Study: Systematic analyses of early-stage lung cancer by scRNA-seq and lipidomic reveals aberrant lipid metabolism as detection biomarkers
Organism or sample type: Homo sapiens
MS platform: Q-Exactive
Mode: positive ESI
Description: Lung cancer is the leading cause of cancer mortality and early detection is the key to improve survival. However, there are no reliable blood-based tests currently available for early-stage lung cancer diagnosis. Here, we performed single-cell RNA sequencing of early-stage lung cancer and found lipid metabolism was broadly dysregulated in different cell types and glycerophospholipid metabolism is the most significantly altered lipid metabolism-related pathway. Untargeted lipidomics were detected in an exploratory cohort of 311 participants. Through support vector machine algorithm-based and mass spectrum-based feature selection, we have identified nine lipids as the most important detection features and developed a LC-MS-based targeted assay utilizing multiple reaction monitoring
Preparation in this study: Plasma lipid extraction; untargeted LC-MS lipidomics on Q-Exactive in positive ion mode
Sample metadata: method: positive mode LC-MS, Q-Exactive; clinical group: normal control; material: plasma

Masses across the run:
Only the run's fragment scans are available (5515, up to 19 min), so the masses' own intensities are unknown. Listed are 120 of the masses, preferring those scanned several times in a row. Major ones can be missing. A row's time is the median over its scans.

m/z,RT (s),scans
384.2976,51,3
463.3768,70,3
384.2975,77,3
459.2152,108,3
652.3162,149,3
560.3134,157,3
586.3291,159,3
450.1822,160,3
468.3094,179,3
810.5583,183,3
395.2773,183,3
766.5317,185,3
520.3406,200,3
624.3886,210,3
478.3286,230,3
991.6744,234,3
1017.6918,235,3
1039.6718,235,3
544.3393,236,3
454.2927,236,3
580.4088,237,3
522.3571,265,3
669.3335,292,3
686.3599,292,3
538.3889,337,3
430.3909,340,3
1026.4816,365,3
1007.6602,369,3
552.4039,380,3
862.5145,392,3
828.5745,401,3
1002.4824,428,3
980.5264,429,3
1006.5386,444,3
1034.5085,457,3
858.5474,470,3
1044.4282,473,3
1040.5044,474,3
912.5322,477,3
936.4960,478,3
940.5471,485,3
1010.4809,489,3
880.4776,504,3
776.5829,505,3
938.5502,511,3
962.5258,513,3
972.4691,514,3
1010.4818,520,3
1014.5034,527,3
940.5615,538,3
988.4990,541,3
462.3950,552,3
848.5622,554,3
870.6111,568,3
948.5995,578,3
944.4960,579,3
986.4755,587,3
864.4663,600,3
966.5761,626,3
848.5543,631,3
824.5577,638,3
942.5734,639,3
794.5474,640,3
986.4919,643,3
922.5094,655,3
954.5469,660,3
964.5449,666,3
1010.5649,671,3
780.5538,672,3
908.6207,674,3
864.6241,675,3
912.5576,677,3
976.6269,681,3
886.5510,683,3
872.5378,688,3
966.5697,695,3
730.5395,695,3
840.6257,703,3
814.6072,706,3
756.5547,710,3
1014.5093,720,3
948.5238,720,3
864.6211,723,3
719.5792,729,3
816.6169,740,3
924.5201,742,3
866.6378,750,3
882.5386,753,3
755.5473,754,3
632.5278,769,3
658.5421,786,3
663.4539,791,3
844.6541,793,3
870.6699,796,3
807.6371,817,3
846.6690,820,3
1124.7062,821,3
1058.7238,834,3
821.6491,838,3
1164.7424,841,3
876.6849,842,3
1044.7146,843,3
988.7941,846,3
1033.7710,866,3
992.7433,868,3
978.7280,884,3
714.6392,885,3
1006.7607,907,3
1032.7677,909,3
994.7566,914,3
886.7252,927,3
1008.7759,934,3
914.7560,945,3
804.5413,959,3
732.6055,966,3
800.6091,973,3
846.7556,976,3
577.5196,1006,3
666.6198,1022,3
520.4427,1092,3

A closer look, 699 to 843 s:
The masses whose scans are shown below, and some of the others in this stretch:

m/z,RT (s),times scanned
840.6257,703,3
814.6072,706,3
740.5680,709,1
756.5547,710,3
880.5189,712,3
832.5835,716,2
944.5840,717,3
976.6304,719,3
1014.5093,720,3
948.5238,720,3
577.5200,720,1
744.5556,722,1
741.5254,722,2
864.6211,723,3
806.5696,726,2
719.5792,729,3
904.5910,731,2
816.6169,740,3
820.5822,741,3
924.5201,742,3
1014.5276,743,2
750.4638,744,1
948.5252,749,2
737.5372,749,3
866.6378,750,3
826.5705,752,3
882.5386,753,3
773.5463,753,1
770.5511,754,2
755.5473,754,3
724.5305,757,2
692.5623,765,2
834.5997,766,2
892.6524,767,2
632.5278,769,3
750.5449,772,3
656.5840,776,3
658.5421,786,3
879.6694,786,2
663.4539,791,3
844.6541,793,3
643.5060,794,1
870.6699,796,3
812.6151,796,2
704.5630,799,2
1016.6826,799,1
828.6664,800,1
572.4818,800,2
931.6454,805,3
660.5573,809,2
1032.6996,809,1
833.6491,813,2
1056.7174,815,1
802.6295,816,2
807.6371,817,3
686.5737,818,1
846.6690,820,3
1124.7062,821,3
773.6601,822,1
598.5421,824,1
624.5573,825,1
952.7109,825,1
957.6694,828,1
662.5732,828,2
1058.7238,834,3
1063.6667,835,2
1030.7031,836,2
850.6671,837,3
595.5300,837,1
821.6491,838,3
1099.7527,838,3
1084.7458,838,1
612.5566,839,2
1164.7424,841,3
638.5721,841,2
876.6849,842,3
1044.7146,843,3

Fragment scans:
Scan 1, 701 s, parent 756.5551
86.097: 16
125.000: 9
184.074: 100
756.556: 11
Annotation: Lipid: PC 34:3 (C42H78NO8P, [M+H]+).
Peak assignments:
- 86.097 = C5H12N+
- 125.000 = C2H6O4P+
- 756.556 = C42H79NO8P+ (precursor)

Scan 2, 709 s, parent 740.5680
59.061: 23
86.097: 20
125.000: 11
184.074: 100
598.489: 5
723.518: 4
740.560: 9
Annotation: Ion formula probably C39H80N3NaO6P+. Another ion of the same compound would help confirm this.
Peak assignments:
- 59.061 = C2H7N2+
- 86.097 = C5H12N+

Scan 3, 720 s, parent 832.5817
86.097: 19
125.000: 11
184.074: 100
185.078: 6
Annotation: PC 40:7, C48H82NO8P, [M+H]+; phosphatidylcholine by its class-specific fragments.
Peak assignments:
- 86.097 = C5H12N+
- 125.000 = C2H6O4P+

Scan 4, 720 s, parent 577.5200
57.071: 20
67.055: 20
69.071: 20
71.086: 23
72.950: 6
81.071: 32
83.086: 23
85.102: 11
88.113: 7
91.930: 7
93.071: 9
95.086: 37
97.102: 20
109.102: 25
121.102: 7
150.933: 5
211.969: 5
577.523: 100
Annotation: Ion formula C37H69O4+; adduct and structure open. Class: Glycerolipids.
Peak assignments:
- 57.071 = C4H9+
- 67.055 = C5H7+
- 69.071 = C5H9+
- 71.086 = C5H11+
- 81.071 = C6H9+
- 83.086 = C6H11+
- 85.102 = C6H13+
- 93.071 = C7H9+
- 95.086 = C7H11+
- 97.102 = C7H13+
- 109.102 = C8H13+
- 121.102 = C9H13+
- 577.523 = C37H69O4+ (precursor)

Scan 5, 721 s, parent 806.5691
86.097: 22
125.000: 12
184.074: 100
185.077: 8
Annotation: Fragments are those of a phosphatidylcholine. Mass fits PC 38:6, C46H80NO8P, as [M+H]+.
Peak assignments:
- 86.097 = C5H12N+
- 125.000 = C2H6O4P+

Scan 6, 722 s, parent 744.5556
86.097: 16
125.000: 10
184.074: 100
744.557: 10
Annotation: Ion formula C41H79NO8P+; adduct and structure open. Class: Glycerophospholipids.
Peak assignments:
- 86.097 = C5H12N+
- 125.000 = C2H6O4P+
- 744.557 = C41H79NO8P+ (precursor)

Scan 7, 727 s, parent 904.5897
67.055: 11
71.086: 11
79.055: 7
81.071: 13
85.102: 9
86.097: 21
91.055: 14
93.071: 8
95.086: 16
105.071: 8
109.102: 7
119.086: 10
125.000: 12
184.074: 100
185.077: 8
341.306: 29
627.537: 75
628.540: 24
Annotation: Ion formula probably C47H87NO13P+.
Peak assignments:
- 67.055 = C5H7+
- 71.086 = C5H11+
- 79.055 = C6H7+
- 81.071 = C6H9+
- 85.102 = C6H13+
- 86.097 = C5H12N+
- 91.055 = C7H7+
- 93.071 = C7H9+
- 95.086 = C7H11+
- 105.071 = C8H9+
- 109.102 = C8H13+
- 119.086 = C9H11+
- 125.000 = C2H6O4P+
- 341.306 = C21H41O3+
- 627.537 = C41H71O4+

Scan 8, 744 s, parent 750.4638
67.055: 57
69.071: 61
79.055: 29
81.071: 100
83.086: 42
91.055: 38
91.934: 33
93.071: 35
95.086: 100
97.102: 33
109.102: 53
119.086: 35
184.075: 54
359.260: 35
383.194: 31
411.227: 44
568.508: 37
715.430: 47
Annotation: Precursor loses H2O + NH3 to 715.430. By mass alone: 119.086 C9H11+, 109.102 C8H13+, 97.102 C7H13+, 95.086 C7H11+, 93.071 C7H9+, 91.055 C7H7+, 83.086 C6H11+, 81.071 C6H9+, 79.055 C6H7+, 69.071 C5H9+, 67.055 C5H7+. Ranked ion formulas (unconfirmed): C37H68NO14+, score 0.11.

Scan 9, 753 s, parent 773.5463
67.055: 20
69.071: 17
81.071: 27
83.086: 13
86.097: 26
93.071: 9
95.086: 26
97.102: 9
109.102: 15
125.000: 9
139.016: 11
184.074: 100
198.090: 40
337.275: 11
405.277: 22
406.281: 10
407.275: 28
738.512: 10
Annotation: By mass alone: 109.102 C8H13+, 97.102 C7H13+, 95.086 C7H11+, 93.071 C7H9+, 86.097 C5H12N+, 83.086 C6H11+, 81.071 C6H9+, 69.071 C5H9+, 67.055 C5H7+.

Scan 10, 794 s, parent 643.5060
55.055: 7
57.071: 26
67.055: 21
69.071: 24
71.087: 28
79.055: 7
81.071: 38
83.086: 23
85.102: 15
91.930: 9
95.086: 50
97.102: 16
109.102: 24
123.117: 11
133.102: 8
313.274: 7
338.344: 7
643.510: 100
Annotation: By mass alone: 123.117 C9H15+, 109.102 C8H13+, 97.102 C7H13+, 95.086 C7H11+, 85.102 C6H13+, 83.086 C6H11+, 81.071 C6H9+, 79.055 C6H7+, 71.087 C5H11+, 69.071 C5H9+, 67.055 C5H7+, 57.071 C4H9+, 55.055 C4H7+. Ranked ion formulas (unconfirmed): C39H67N2O5+, score 0.14.

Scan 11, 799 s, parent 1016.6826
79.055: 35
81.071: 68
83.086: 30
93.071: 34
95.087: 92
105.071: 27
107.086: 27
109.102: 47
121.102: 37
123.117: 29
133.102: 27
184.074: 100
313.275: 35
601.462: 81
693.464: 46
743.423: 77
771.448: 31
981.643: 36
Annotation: By mass alone: 121.102 C9H13+, 109.102 C8H13+, 107.086 C8H11+, 105.071 C8H9+, 95.087 C7H11+, 93.071 C7H9+, 83.086 C6H11+, 81.071 C6H9+, 79.055 C6H7+.

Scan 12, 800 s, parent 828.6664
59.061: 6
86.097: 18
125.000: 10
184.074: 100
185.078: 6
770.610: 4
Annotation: By mass alone: 86.097 C5H12N+, 59.061 C2H7N2+.

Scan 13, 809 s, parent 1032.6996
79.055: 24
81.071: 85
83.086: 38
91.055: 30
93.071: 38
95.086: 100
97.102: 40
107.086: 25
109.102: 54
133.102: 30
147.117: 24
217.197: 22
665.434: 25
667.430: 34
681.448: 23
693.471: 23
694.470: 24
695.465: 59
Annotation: By mass alone: 133.102 C10H13+, 109.102 C8H13+, 107.086 C8H11+, 97.102 C7H13+, 95.086 C7H11+, 93.071 C7H9+, 91.055 C7H7+, 83.086 C6H11+, 81.071 C6H9+, 79.055 C6H7+.

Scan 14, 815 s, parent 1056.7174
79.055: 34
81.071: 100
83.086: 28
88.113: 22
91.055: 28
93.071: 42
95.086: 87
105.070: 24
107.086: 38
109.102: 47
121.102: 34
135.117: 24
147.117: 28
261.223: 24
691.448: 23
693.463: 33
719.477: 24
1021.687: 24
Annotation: Precursor loses H2O + NH3 to 1021.687. By mass alone: 121.102 C9H13+, 109.102 C8H13+, 107.086 C8H11+, 105.070 C8H9+, 95.086 C7H11+, 93.071 C7H9+, 91.055 C7H7+, 88.113 C5H14N+, 83.086 C6H11+, 81.071 C6H9+, 79.055 C6H7+.

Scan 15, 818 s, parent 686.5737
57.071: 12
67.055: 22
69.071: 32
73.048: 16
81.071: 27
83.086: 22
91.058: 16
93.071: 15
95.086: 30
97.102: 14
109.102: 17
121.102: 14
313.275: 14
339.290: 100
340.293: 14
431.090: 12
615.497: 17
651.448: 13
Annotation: Ion formula probably C43H76NO5+.
Peak assignments:
- 57.071 = C4H9+
- 67.055 = C5H7+
- 69.071 = C5H9+
- 81.071 = C6H9+
- 83.086 = C6H11+
- 93.071 = C7H9+
- 95.086 = C7H11+
- 97.102 = C7H13+
- 109.102 = C8H13+
- 121.102 = C9H13+
- 313.275 = C19H37O3+
- 339.290 = C21H39O3+

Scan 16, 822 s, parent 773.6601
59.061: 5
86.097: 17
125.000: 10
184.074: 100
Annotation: Likely formula C44H89N2O6P ([M+H]+, ion C44H90N2O6P+). Class: Sphingolipids.
Peak assignments:
- 59.061 = C2H7N2+
- 86.097 = C5H12N+
- 125.000 = C2H6O4P+

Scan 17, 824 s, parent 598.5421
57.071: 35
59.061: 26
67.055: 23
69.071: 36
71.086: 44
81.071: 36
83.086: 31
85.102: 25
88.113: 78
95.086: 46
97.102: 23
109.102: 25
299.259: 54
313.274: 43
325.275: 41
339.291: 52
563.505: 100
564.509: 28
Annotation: Ion formula C36H72NO5+; adduct and structure open. Class: Glycerolipids.
Peak assignments:
- 57.071 = C4H9+
- 67.055 = C5H7+
- 69.071 = C5H9+
- 71.086 = C5H11+
- 81.071 = C6H9+
- 83.086 = C6H11+
- 85.102 = C6H13+
- 95.086 = C7H11+
- 97.102 = C7H13+
- 109.102 = C8H13+
- 299.259 = C18H35O3+
- 313.274 = C19H37O3+
- 325.275 = C20H37O3+
- 339.291 = C21H39O3+
- 563.505 = C36H67O4+ (loss of H2O + NH3)

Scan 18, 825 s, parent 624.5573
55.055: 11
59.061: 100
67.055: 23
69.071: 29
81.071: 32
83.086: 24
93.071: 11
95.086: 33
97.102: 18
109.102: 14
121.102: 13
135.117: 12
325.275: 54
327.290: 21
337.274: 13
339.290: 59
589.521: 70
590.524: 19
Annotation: Level 3: DG 35:2 | C38H70O5 | [M+NH4]+.
Peak assignments:
- 55.055 = C4H7+
- 67.055 = C5H7+
- 69.071 = C5H9+
- 81.071 = C6H9+
- 83.086 = C6H11+
- 93.071 = C7H9+
- 95.086 = C7H11+
- 97.102 = C7H13+
- 109.102 = C8H13+
- 121.102 = C9H13+
- 135.117 = C10H15+
- 325.275 = C20H37O3+
- 327.290 = C20H39O3+
- 337.274 = C21H37O3+
- 339.290 = C21H39O3+
- 589.521 = C38H69O4+ (loss of H2O + NH3)

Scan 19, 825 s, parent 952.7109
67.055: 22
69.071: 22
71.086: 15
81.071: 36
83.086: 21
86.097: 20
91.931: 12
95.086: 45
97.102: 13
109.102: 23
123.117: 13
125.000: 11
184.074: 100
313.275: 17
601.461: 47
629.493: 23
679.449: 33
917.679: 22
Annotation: Precursor loses H2O + NH3 to 917.679. By mass alone: 123.117 C9H15+, 109.102 C8H13+, 97.102 C7H13+, 95.086 C7H11+, 86.097 C5H12N+, 83.086 C6H11+, 81.071 C6H9+, 71.086 C5H11+, 69.071 C5H9+, 67.055 C5H7+.

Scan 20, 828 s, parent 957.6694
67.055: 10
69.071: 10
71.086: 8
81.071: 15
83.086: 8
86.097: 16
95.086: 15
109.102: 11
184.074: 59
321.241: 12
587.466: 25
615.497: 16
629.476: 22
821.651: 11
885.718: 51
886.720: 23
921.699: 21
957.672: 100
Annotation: Precursor loses HCl to 921.699. By mass alone: 109.102 C8H13+, 95.086 C7H11+, 86.097 C5H12N+, 83.086 C6H11+, 81.071 C6H9+, 71.086 C5H11+, 69.071 C5H9+, 67.055 C5H7+.

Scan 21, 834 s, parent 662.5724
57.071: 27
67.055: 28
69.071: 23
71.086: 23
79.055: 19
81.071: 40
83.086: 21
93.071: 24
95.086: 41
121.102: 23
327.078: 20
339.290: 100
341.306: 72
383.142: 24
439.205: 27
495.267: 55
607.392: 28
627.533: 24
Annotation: Lipid: DG 38:4 (C41H72O5, [M+NH4]+).
Peak assignments:
- 57.071 = C4H9+
- 67.055 = C5H7+
- 69.071 = C5H9+
- 71.086 = C5H11+
- 79.055 = C6H7+
- 81.071 = C6H9+
- 83.086 = C6H11+
- 93.071 = C7H9+
- 95.086 = C7H11+
- 121.102 = C9H13+
- 339.290 = C21H39O3+
- 341.306 = C21H41O3+

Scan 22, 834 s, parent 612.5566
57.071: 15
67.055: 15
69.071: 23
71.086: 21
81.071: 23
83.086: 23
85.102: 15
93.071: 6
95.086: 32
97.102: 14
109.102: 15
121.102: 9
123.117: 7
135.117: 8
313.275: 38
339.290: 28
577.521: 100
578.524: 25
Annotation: Level 3: DG 16:0_18:1 | C37H70O5 | [M+NH4]+.
Peak assignments:
- 57.071 = C4H9+
- 67.055 = C5H7+
- 69.071 = C5H9+
- 71.086 = C5H11+
- 81.071 = C6H9+
- 83.086 = C6H11+
- 85.102 = C6H13+
- 93.071 = C7H9+
- 95.086 = C7H11+
- 97.102 = C7H13+
- 109.102 = C8H13+
- 121.102 = C9H13+
- 123.117 = C9H15+
- 135.117 = C10H15+
- 313.275 = C19H37O3+
- 339.290 = C21H39O3+
- 577.521 = C37H69O4+ (loss of H2O + NH3)

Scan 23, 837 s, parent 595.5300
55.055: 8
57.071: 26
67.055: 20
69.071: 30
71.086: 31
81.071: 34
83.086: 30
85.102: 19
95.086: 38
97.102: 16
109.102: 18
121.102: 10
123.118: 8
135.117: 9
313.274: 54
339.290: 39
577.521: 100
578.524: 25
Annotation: Comes out with scan 22, and the two masses fit one molecule, C37H70O5, as [M+NH4]+ there and [M+H]+ here. That would make the ion C37H71O5+.
Peak assignments:
- 55.055 = C4H7+
- 57.071 = C4H9+
- 67.055 = C5H7+
- 69.071 = C5H9+
- 71.086 = C5H11+
- 81.071 = C6H9+
- 83.086 = C6H11+
- 85.102 = C6H13+
- 95.086 = C7H11+
- 97.102 = C7H13+
- 109.102 = C8H13+
- 121.102 = C9H13+
- 123.118 = C9H15+
- 135.117 = C10H15+
- 313.274 = C19H37O3+
- 339.290 = C21H39O3+
- 577.521 = C37H69O4+ (loss of H2O)

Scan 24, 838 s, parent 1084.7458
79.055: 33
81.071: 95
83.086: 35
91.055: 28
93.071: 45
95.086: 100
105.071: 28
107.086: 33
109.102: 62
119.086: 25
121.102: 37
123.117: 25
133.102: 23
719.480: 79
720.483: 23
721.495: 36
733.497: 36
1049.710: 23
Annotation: Precursor loses H2O + NH3 to 1049.710. By mass alone: 123.117 C9H15+, 121.102 C9H13+, 119.086 C9H11+, 109.102 C8H13+, 107.086 C8H11+, 105.071 C8H9+, 95.086 C7H11+, 93.071 C7H9+, 91.055 C7H7+, 83.086 C6H11+, 81.071 C6H9+, 79.055 C6H7+.

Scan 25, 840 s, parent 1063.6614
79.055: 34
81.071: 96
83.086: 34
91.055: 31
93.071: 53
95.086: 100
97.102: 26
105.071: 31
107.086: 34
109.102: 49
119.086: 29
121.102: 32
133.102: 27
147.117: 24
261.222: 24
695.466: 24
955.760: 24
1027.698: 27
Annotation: By mass alone: 147.117 C11H15+, 133.102 C10H13+, 121.102 C9H13+, 119.086 C9H11+, 109.102 C8H13+, 107.086 C8H11+, 105.071 C8H9+, 97.102 C7H13+, 95.086 C7H11+, 93.071 C7H9+, 91.055 C7H7+, 83.086 C6H11+, 81.071 C6H9+, 79.055 C6H7+.

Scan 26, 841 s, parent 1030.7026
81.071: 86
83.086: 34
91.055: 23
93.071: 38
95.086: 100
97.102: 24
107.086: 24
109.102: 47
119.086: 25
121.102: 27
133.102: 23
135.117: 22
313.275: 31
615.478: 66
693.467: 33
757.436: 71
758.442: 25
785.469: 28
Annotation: By mass alone: 133.102 C10H13+, 121.102 C9H13+, 119.086 C9H11+, 109.102 C8H13+, 107.086 C8H11+, 97.102 C7H13+, 95.086 C7H11+, 93.071 C7H9+, 91.055 C7H7+, 83.086 C6H11+, 81.071 C6H9+.

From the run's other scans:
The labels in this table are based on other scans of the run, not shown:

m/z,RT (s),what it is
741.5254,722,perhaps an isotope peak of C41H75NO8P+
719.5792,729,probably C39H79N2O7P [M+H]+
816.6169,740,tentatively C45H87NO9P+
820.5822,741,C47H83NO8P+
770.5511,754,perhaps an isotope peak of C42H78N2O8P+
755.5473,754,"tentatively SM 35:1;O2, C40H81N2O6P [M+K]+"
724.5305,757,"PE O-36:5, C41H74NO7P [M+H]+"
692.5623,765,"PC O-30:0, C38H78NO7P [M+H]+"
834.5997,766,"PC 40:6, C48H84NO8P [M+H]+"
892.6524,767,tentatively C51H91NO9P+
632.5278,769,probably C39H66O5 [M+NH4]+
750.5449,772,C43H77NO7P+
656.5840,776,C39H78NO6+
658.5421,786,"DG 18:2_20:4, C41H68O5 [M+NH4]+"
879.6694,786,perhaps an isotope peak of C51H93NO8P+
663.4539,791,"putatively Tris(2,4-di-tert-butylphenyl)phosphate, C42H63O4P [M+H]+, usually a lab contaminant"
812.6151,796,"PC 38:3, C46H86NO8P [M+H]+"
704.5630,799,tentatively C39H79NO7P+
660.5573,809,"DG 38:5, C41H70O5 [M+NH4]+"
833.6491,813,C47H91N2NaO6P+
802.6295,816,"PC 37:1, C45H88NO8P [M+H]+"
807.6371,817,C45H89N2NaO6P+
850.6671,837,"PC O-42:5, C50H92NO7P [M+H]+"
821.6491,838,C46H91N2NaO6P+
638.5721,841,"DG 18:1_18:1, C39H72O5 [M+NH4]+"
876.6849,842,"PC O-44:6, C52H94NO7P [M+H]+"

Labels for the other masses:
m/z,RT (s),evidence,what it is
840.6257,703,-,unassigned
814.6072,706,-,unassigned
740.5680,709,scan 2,tentatively C39H80N3NaO6P+
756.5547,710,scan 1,"PC 34:3, C42H78NO8P [M+H]+"
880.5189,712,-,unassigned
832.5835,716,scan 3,"PC 40:7, C48H82NO8P [M+H]+"
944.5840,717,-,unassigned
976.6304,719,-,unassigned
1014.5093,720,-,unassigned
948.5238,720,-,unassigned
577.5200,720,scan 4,C37H69O4+
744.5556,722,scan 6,C41H79NO8P+
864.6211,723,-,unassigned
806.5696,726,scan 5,"PC 38:6, C46H80NO8P [M+H]+"
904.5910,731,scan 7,tentatively C47H87NO13P+
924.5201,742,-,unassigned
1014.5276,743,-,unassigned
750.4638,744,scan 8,unassigned
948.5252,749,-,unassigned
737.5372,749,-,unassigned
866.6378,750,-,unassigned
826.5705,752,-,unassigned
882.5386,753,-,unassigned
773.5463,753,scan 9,unassigned
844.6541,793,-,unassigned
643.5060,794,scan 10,unassigned
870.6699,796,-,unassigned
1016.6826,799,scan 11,unassigned
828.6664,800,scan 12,unassigned
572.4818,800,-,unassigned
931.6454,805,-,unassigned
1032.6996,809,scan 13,unassigned
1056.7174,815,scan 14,unassigned
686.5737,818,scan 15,tentatively C43H76NO5+
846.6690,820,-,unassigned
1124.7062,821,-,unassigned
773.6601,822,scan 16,probably C44H89N2O6P [M+H]+
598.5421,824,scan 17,C36H72NO5+
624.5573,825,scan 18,"DG 35:2, C38H70O5 [M+NH4]+"
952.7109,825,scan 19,unassigned
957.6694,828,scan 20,unassigned
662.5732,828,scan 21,"DG 38:4, C41H72O5 [M+NH4]+"
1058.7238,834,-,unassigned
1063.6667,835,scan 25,unassigned
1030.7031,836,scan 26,unassigned
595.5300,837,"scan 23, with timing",probably [M+H]+ of the molecule that gives 612.5566 (DG 16:0_18:1)
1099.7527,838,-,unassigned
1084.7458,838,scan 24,unassigned
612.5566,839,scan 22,"DG 16:0_18:1, C37H70O5 [M+NH4]+"
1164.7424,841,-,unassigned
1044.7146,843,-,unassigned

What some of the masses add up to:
- At 839 s, 2 masses probably come from one molecule, DG 16:0_18:1 (C37H70O5): 612.5566 [M+NH4]+ and 595.5300 [M+H]+.